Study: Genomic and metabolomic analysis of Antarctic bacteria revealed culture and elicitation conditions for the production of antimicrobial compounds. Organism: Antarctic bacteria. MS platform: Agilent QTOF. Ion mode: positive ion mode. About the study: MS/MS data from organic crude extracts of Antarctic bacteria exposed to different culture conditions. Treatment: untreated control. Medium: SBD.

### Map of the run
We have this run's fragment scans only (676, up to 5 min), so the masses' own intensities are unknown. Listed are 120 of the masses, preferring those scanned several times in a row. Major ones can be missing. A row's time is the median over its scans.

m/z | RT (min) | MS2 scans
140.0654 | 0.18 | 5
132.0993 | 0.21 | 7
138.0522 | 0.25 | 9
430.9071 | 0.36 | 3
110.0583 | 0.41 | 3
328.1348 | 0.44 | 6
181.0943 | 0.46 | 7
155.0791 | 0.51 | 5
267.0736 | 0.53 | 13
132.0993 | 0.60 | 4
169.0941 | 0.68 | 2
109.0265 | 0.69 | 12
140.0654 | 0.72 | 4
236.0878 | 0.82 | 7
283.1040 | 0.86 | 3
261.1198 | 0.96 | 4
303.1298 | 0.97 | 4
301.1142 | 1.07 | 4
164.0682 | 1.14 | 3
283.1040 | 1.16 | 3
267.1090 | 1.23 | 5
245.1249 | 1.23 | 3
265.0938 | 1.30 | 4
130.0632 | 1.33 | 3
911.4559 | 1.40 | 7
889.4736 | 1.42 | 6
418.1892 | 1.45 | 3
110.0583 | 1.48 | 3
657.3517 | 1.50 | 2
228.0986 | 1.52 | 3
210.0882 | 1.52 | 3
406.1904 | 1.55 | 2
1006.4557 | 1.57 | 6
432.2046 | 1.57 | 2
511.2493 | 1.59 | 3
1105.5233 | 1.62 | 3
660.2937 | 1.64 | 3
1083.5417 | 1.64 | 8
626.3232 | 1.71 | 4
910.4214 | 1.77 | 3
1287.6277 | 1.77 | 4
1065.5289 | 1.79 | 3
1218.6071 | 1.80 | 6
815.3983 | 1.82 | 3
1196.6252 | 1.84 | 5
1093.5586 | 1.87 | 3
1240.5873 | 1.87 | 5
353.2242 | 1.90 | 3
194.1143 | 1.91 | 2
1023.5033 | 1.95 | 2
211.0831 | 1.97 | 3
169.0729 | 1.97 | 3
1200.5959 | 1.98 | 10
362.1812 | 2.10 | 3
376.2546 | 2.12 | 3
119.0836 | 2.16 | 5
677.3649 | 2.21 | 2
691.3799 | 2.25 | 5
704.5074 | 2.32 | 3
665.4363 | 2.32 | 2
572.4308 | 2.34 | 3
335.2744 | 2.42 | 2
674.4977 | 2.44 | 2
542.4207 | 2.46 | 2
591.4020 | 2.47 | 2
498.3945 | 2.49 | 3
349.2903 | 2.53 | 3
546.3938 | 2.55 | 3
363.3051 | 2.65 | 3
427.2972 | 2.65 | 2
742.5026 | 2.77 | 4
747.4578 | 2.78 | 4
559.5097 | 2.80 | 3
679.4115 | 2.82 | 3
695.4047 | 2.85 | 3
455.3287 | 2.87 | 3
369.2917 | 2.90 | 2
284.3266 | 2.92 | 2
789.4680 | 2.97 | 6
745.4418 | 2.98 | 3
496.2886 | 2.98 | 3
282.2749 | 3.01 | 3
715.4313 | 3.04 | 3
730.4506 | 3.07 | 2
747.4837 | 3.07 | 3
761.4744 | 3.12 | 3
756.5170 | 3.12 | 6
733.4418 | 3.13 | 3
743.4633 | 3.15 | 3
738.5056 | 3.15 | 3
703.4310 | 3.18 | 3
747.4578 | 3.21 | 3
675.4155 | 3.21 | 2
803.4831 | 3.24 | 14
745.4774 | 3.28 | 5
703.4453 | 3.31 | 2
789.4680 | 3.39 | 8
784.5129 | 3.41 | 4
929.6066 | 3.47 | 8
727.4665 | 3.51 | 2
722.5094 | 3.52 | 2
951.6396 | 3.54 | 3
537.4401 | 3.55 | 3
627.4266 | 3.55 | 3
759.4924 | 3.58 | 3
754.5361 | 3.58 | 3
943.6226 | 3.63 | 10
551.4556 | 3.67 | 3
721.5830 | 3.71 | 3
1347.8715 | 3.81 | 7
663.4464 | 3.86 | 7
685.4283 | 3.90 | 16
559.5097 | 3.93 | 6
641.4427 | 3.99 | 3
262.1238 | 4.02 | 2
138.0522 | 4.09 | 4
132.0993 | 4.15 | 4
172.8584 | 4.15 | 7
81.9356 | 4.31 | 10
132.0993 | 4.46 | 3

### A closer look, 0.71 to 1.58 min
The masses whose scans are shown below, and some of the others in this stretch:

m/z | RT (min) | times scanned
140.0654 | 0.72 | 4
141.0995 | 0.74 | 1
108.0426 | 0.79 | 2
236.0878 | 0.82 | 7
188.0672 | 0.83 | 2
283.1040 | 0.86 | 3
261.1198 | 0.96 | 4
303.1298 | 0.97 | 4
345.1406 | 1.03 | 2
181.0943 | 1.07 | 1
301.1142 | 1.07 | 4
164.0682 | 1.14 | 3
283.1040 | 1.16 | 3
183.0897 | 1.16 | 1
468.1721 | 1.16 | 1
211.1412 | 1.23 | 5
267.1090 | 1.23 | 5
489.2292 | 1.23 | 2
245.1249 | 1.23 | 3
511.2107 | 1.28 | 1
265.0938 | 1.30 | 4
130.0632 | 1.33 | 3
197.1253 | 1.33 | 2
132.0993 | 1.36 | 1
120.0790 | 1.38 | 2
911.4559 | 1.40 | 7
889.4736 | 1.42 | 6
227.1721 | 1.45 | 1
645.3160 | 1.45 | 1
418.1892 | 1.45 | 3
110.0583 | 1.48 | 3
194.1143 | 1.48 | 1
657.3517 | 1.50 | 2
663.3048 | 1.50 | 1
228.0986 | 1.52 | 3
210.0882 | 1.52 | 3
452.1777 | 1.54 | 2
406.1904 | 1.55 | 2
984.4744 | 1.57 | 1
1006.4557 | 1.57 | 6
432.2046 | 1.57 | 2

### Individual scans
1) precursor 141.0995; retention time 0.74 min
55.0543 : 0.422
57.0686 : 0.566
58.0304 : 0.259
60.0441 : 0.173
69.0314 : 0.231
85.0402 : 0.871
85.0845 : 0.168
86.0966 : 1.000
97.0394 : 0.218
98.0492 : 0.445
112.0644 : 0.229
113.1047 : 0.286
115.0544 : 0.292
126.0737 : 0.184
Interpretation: Precursor loses CO to 113.1047. Fragments with one fitting formula: 86.0966 C5H12N+, 60.0441 C2H6NO+, 57.0686 C4H9+. Possible markers: 86.0966 (leucine or isoleucine immonium).

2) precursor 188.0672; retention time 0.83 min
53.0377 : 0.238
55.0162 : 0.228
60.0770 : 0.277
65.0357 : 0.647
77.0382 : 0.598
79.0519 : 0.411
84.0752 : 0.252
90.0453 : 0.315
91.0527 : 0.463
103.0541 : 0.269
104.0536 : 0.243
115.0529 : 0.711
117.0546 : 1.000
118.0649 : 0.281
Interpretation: Ion formula probably C9H11NNaO2+. Confidence 0.66.
Candidates for C9H11NO2 [M+Na]+, with the chance of each:
8% 4-Hydroxy-1-(3-pyridinyl)-1-butanone, O=C(CCCO)c1cccnc1
3% phenyl-Alanine, CC(Nc1ccccc1)C(=O)O
89% not listed
Peak assignments:
53.0377 C4H5+
77.0382 C6H5+
103.0541 C8H7+ (loss of CH4NNaO2)
118.0649 C8H8N+ (loss of CH3NaO2)

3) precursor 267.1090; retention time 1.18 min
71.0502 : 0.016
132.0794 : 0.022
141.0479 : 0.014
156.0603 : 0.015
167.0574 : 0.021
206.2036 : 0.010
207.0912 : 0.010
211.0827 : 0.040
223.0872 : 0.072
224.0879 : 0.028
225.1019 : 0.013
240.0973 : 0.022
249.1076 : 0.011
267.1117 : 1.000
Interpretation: Ion formula C16H15N2O2+; adduct and structure open. A better scan would help confirm this.

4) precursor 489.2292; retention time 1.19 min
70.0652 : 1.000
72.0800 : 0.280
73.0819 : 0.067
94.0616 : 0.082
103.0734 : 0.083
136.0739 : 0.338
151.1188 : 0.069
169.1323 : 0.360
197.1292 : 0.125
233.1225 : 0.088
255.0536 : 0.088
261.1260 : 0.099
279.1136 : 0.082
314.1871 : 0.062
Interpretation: Fragments with one fitting formula: 72.0800 C4H10N+, 70.0652 C4H8N+. Possible markers: 70.0652 (proline immonium).

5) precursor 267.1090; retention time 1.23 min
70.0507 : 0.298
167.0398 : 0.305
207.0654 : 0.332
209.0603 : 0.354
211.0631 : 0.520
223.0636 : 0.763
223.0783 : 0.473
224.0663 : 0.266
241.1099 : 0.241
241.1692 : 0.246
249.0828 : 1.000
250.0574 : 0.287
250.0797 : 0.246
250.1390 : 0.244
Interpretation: Ion formula probably C16H15N2O2+. A better scan would help confirm this.

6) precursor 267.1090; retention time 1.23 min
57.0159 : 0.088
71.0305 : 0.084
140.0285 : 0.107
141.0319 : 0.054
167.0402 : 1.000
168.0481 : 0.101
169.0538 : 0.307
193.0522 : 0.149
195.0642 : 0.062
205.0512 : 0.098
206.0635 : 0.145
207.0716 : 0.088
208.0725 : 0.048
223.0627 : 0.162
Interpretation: Ion formula probably C16H15N2O2+. A better scan would help confirm this. Some main peaks are unassigned, so the spectrum may be mixed.

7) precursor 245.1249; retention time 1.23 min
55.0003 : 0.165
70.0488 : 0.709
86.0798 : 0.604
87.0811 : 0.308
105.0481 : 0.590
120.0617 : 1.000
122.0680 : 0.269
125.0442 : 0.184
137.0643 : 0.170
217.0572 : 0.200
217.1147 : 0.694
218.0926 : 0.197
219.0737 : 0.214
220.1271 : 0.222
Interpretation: Ion formula probably C14H17N2O2+. A better scan would help confirm this. Some main peaks are unassigned, so the spectrum may be mixed.

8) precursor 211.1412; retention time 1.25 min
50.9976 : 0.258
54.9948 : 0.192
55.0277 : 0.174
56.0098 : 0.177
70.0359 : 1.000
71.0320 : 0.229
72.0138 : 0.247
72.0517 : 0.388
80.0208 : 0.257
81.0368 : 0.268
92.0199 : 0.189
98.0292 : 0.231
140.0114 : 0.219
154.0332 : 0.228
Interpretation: Ion formula probably C11H19N2O2+. A better scan would help confirm this. Some main peaks are unassigned, so the spectrum may be mixed.

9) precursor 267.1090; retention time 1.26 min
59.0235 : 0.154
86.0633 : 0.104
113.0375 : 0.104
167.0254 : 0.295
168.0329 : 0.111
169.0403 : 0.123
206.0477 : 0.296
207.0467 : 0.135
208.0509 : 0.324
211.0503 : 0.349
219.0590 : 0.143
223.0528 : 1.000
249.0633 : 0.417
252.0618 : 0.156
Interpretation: Ion formula probably C16H15N2O2+. A better scan would help confirm this.

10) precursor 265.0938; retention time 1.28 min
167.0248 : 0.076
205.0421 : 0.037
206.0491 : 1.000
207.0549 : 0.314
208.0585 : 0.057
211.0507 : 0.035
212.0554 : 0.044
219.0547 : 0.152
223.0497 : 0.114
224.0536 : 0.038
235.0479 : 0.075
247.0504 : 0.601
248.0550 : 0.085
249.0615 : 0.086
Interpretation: Probably not a sample metabolite as such: iron adduct ion, FeC9H23NO4+. Confidence 0.60.

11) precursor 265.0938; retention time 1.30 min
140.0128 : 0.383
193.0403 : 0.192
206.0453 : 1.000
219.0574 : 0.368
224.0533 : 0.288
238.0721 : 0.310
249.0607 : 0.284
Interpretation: Ion formula probably C16H13N2O2+. A better scan would help confirm this. Confidence 0.74.
Candidates for C16H12N2O2 [M+H]+, with the chance of each:
30% Perlolyrine, OCc1ccc(-c2nccc3c2[nH]c2ccccc23)o1
6% OCc1ccc(-c2nccc3[nH]c4ccccc4c23)o1
4% [2-(9H-pyrido[3,4-b]indol-1-yl)furan-3-yl]methanol, OCc1ccoc1-c1nccc2c1[nH]c1ccccc12
60% not listed

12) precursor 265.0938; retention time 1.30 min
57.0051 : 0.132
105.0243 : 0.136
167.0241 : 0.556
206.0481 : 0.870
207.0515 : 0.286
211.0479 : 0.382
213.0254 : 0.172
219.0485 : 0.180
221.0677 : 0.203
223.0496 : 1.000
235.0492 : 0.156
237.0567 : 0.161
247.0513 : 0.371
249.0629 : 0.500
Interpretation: Ion formula probably C16H13N2O2+. A better scan would help confirm this. Confidence 0.76.
Candidates for C16H12N2O2 [M+H]+, with the chance of each:
34% Perlolyrine, OCc1ccc(-c2nccc3c2[nH]c2ccccc23)o1
7% OCc1ccc(-c2nccc3[nH]c4ccccc4c23)o1
5% [2-(9H-pyrido[3,4-b]indol-1-yl)furan-3-yl]methanol, OCc1ccoc1-c1nccc2c1[nH]c1ccccc12
54% not listed
Peak assignments:
211.0479 C12H7N2O2+ (loss of C4H6)
223.0496 C13H7N2O2+ (loss of C3H6)
249.0629 C15H9N2O2+ (loss of CH4)

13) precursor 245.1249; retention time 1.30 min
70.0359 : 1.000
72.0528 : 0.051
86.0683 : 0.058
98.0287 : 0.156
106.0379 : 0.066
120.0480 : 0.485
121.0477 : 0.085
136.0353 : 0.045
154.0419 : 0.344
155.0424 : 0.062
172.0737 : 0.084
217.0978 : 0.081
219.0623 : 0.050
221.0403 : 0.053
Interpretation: Ion formula probably C14H17N2O2+. A better scan would help confirm this. Some main peaks are unassigned, so the spectrum may be mixed.

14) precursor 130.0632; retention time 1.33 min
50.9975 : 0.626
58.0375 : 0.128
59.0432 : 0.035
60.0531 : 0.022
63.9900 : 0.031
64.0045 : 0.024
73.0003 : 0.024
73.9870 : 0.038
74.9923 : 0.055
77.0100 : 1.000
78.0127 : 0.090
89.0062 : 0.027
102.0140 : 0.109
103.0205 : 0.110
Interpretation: Ion formula probably C9H8N+. A better scan would help confirm this. Some main peaks are unassigned, so the spectrum may be mixed.

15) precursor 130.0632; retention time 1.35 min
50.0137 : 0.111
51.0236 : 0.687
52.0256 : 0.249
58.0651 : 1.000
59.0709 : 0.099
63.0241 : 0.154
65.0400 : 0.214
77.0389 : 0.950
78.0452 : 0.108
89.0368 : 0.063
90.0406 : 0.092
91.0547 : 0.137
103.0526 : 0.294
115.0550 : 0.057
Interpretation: Ion formula probably C9H8N+. A better scan would help confirm this. Confidence 0.60.
Peak assignments:
51.0236 C4H3+ (loss of C5H5N)
63.0241 C5H3+ (loss of C4H5N)
65.0400 C5H5+ (loss of C4H3N)
77.0389 C6H5+ (loss of C3H3N)
89.0368 C7H5+ (loss of C2H3N)
91.0547 C7H7+ (loss of C2HN)
103.0526 C8H7+ (loss of HCN)

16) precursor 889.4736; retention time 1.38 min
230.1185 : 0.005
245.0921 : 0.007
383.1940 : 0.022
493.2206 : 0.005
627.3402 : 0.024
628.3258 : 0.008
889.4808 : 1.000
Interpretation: [M+H]+ of C46H64N8O10; a weak lead is CCC(C)C(NC(=O)C1CCCN1C(=O)CNC(=O)C1CCCN1C(=O)C(Cc1ccccc1)NC(=O)C1CCCN1C(=O)C(Cc1ccc(O)cc1)NC(=O)C(N)C(C)C)C(=O)O or something close to it. A better scan would help confirm this. Confidence 0.50.
Candidates for C46H64N8O10 [M+H]+, with the chance of each:
34% CCC(C)C(NC(=O)C1CCCN1C(=O)CNC(=O)C1CCCN1C(=O)C(Cc1ccccc1)NC(=O)C1CCCN1C(=O)C(Cc1ccc(O)cc1)NC(=O)C(N)C(C)C)C(=O)O
66% not listed

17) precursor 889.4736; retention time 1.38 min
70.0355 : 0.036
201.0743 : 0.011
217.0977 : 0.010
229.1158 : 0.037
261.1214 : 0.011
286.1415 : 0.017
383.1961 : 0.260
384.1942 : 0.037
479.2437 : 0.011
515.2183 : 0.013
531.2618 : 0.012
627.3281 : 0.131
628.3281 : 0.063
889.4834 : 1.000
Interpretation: C46H65N8O10+; most likely C46H64N8O10 as [M+H]+. No structure assigned. Confidence 0.85. Class: Carboxylic acids and derivatives. A better scan would help confirm this.
Candidates for C46H64N8O10 [M+H]+, with the chance of each:
30% CCC(C)C(NC(=O)C1CCCN1C(=O)CNC(=O)C1CCCN1C(=O)C(Cc1ccccc1)NC(=O)C1CCCN1C(=O)C(Cc1ccc(O)cc1)NC(=O)C(N)C(C)C)C(=O)O
70% not listed

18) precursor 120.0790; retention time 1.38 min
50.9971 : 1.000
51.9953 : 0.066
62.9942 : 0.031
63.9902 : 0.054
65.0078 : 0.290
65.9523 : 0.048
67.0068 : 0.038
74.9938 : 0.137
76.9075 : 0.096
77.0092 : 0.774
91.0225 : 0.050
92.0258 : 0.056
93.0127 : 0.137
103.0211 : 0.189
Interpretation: Ion formula probably C8H10N+. A better scan would help confirm this. Some main peaks are unassigned, so the spectrum may be mixed.

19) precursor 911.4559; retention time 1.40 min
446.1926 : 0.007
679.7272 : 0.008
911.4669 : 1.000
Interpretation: Appears at about the same time as scan 16, and the two masses fit one molecule, C46H64N8O10, as [M+H]+ there and [M+Na]+ here. That would make the ion C46H64N8NaO10+.

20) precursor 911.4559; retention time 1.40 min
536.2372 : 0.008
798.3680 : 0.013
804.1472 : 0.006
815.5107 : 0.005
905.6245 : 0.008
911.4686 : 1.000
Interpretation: Elutes with scan 16, and the two masses fit one molecule, C46H64N8O10, as [M+H]+ there and [M+Na]+ here. [M+Na]+ of C46H64N8O10; a weak lead is CCC(C)C(NC(=O)C1CCCN1C(=O)CNC(=O)C1CCCN1C(=O)C(Cc1ccccc1)NC(=O)C1CCCN1C(=O)C(Cc1ccc(O)cc1)NC(=O)C(N)C(C)C)C(=O)O or something close to it. Confidence 0.50. Class: Carboxylic acids and derivatives. This ion alone may not settle the call.

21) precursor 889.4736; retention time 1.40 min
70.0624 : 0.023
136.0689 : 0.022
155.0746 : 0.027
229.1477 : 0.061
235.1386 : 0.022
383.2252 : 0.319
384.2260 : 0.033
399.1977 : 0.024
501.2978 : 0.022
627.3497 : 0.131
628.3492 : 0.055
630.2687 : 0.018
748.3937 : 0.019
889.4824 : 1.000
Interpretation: [M+H]+ of C46H64N8O10; a weak lead is CCC(C)C(NC(=O)C1CCCN1C(=O)CNC(=O)C1CCCN1C(=O)C(Cc1ccccc1)NC(=O)C1CCCN1C(=O)C(Cc1ccc(O)cc1)NC(=O)C(N)C(C)C)C(=O)O or something close to it. Confidence 0.50. Class: Carboxylic acids and derivatives. A better scan would help confirm this.
Candidates for C46H64N8O10 [M+H]+, with the chance of each:
34% CCC(C)C(NC(=O)C1CCCN1C(=O)CNC(=O)C1CCCN1C(=O)C(Cc1ccccc1)NC(=O)C1CCCN1C(=O)C(Cc1ccc(O)cc1)NC(=O)C(N)C(C)C)C(=O)O
66% not listed

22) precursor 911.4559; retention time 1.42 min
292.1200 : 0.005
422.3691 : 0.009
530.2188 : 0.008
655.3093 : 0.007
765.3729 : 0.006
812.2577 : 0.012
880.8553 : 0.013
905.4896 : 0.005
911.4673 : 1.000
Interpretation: Appears at about the same time as scan 16, and the two masses fit one molecule, C46H64N8O10, as [M+H]+ there and [M+Na]+ here. So this ion is probably C46H64N8NaO10+.

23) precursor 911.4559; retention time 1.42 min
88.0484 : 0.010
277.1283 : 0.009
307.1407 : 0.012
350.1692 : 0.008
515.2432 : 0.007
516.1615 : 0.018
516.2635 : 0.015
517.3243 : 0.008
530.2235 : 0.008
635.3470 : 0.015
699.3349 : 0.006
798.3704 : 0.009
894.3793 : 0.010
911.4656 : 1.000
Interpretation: Comes out with scan 16, and the two masses fit one molecule, C46H64N8O10, as [M+H]+ there and [M+Na]+ here. So this ion is probably C46H64N8NaO10+.

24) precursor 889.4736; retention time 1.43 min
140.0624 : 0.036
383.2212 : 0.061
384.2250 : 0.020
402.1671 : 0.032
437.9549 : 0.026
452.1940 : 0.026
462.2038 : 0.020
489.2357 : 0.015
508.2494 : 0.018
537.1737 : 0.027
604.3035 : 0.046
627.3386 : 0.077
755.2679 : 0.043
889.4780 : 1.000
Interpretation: [M+H]+ of C46H64N8O10; a weak lead is CCC(C)C(NC(=O)C1CCCN1C(=O)CNC(=O)C1CCCN1C(=O)C(Cc1ccccc1)NC(=O)C1CCCN1C(=O)C(Cc1ccc(O)cc1)NC(=O)C(N)C(C)C)C(=O)O or something close to it. A better scan would help confirm this. Confidence 0.50.
Candidates for C46H64N8O10 [M+H]+, with the chance of each:
34% CCC(C)C(NC(=O)C1CCCN1C(=O)CNC(=O)C1CCCN1C(=O)C(Cc1ccccc1)NC(=O)C1CCCN1C(=O)C(Cc1ccc(O)cc1)NC(=O)C(N)C(C)C)C(=O)O
66% not listed

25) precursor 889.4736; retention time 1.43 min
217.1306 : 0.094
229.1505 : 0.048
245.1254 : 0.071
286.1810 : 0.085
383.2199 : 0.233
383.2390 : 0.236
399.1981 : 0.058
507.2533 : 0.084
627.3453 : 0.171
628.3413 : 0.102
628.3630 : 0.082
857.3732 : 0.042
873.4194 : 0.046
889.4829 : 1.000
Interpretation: [M+H]+ of C46H64N8O10; a weak lead is CCC(C)C(NC(=O)C1CCCN1C(=O)CNC(=O)C1CCCN1C(=O)C(Cc1ccccc1)NC(=O)C1CCCN1C(=O)C(Cc1ccc(O)cc1)NC(=O)C(N)C(C)C)C(=O)O or something close to it. A better scan would help confirm this. Confidence 0.50.
Candidates for C46H64N8O10 [M+H]+, with the chance of each:
34% CCC(C)C(NC(=O)C1CCCN1C(=O)CNC(=O)C1CCCN1C(=O)C(Cc1ccccc1)NC(=O)C1CCCN1C(=O)C(Cc1ccc(O)cc1)NC(=O)C(N)C(C)C)C(=O)O
66% not listed

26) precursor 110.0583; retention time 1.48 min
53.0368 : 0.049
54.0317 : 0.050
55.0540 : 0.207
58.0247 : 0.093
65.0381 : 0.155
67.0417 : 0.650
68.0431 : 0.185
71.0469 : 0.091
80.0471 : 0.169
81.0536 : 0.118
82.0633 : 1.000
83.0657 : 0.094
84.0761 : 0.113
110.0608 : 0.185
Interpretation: Precursor loses CO to 82.0633, CH2O to 80.0471, CH3NO to 65.0381. Fragments with one fitting formula: 55.0540 C4H7+.

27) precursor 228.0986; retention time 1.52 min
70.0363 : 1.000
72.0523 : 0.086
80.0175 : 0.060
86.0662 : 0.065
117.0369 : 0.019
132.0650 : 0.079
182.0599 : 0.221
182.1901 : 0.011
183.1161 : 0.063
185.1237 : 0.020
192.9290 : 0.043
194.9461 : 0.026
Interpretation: Ion formula probably C14H14NO2+. A better scan would help confirm this.

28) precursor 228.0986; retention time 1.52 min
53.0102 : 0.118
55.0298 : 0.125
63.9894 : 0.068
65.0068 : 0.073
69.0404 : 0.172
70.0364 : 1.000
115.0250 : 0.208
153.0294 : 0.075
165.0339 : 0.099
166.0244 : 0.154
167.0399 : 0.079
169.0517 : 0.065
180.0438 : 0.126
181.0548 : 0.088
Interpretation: Ion formula probably C14H14NO2+. A better scan would help confirm this. Some main peaks are unassigned, so the spectrum may be mixed.

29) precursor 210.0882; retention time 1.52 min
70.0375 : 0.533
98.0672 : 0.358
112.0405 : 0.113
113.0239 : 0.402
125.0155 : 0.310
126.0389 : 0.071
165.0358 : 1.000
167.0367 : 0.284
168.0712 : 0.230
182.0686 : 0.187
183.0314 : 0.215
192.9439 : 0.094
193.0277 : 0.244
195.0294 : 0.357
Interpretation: Fragments with one fitting formula: 113.0239 C5H5O3+, 112.0405 C5H6NO2+.

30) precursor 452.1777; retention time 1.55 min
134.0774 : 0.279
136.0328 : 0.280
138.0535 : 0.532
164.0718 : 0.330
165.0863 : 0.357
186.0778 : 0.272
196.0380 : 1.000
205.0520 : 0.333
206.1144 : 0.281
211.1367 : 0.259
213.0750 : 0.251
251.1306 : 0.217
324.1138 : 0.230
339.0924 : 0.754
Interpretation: Unknown.

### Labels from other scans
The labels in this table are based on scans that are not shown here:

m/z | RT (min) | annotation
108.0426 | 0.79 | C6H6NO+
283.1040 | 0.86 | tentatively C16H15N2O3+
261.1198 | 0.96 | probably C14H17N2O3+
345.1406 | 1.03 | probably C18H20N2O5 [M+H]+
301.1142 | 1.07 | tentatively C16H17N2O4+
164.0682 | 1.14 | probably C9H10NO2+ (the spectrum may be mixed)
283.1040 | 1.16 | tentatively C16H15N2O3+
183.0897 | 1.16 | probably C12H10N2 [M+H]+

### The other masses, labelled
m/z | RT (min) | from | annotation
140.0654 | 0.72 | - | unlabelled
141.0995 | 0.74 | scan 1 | unlabelled
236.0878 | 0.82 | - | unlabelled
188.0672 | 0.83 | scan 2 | tentatively C9H11NNaO2+
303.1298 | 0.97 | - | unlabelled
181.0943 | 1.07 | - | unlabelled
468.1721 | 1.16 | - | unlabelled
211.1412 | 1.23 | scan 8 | tentatively C11H19N2O2+ (the spectrum may be mixed)
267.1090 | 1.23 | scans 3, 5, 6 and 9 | probably C16H15N2O2+
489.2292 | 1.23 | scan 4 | unlabelled
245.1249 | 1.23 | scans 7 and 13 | tentatively C14H17N2O2+ (the spectrum may be mixed)
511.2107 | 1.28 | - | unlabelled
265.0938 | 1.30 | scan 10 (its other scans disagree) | probably an iron adduct ion
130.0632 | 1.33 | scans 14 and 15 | tentatively C9H8N+ (the spectrum may be mixed)
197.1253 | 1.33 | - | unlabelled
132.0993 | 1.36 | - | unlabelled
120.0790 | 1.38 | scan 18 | tentatively C8H10N+ (the spectrum may be mixed)
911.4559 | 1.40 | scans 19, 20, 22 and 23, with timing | probably [M+Na]+ of the molecule that gives 889.4736 (C46H64N8O10)
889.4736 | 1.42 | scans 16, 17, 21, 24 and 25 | tentatively CCC(C)C(NC(=O)C1CCCN1C(=O)CNC(=O)C1CCCN1C(=O)C(Cc1ccccc1)NC(=O)C1CCCN1C(=O)C(Cc1ccc(O)cc1)NC(=O)C(N)C(C)C)C(=O)O or an isomer, C46H64N8O10 [M+H]+
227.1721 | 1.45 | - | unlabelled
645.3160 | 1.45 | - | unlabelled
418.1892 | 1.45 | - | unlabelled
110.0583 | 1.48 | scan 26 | unlabelled
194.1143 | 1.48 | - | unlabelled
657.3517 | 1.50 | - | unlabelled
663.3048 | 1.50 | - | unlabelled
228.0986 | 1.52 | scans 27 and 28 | tentatively C14H14NO2+
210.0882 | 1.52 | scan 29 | unlabelled
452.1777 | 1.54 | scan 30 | unlabelled
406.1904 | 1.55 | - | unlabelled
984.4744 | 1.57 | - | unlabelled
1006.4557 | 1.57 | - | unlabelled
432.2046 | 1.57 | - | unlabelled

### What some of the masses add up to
- At 1.42 min, 2 masses probably come from one molecule, tentatively CCC(C)C(NC(=O)C1CCCN1C(=O)CNC(=O)C1CCCN1C(=O)C(Cc1ccccc1)NC(=O)C1CCCN1C(=O)C(Cc1ccc(O)cc1)NC(=O)C(N)C(C)C)C(=O)O or an isomer (C46H64N8O10): 889.4736 [M+H]+ and 911.4559 [M+Na]+.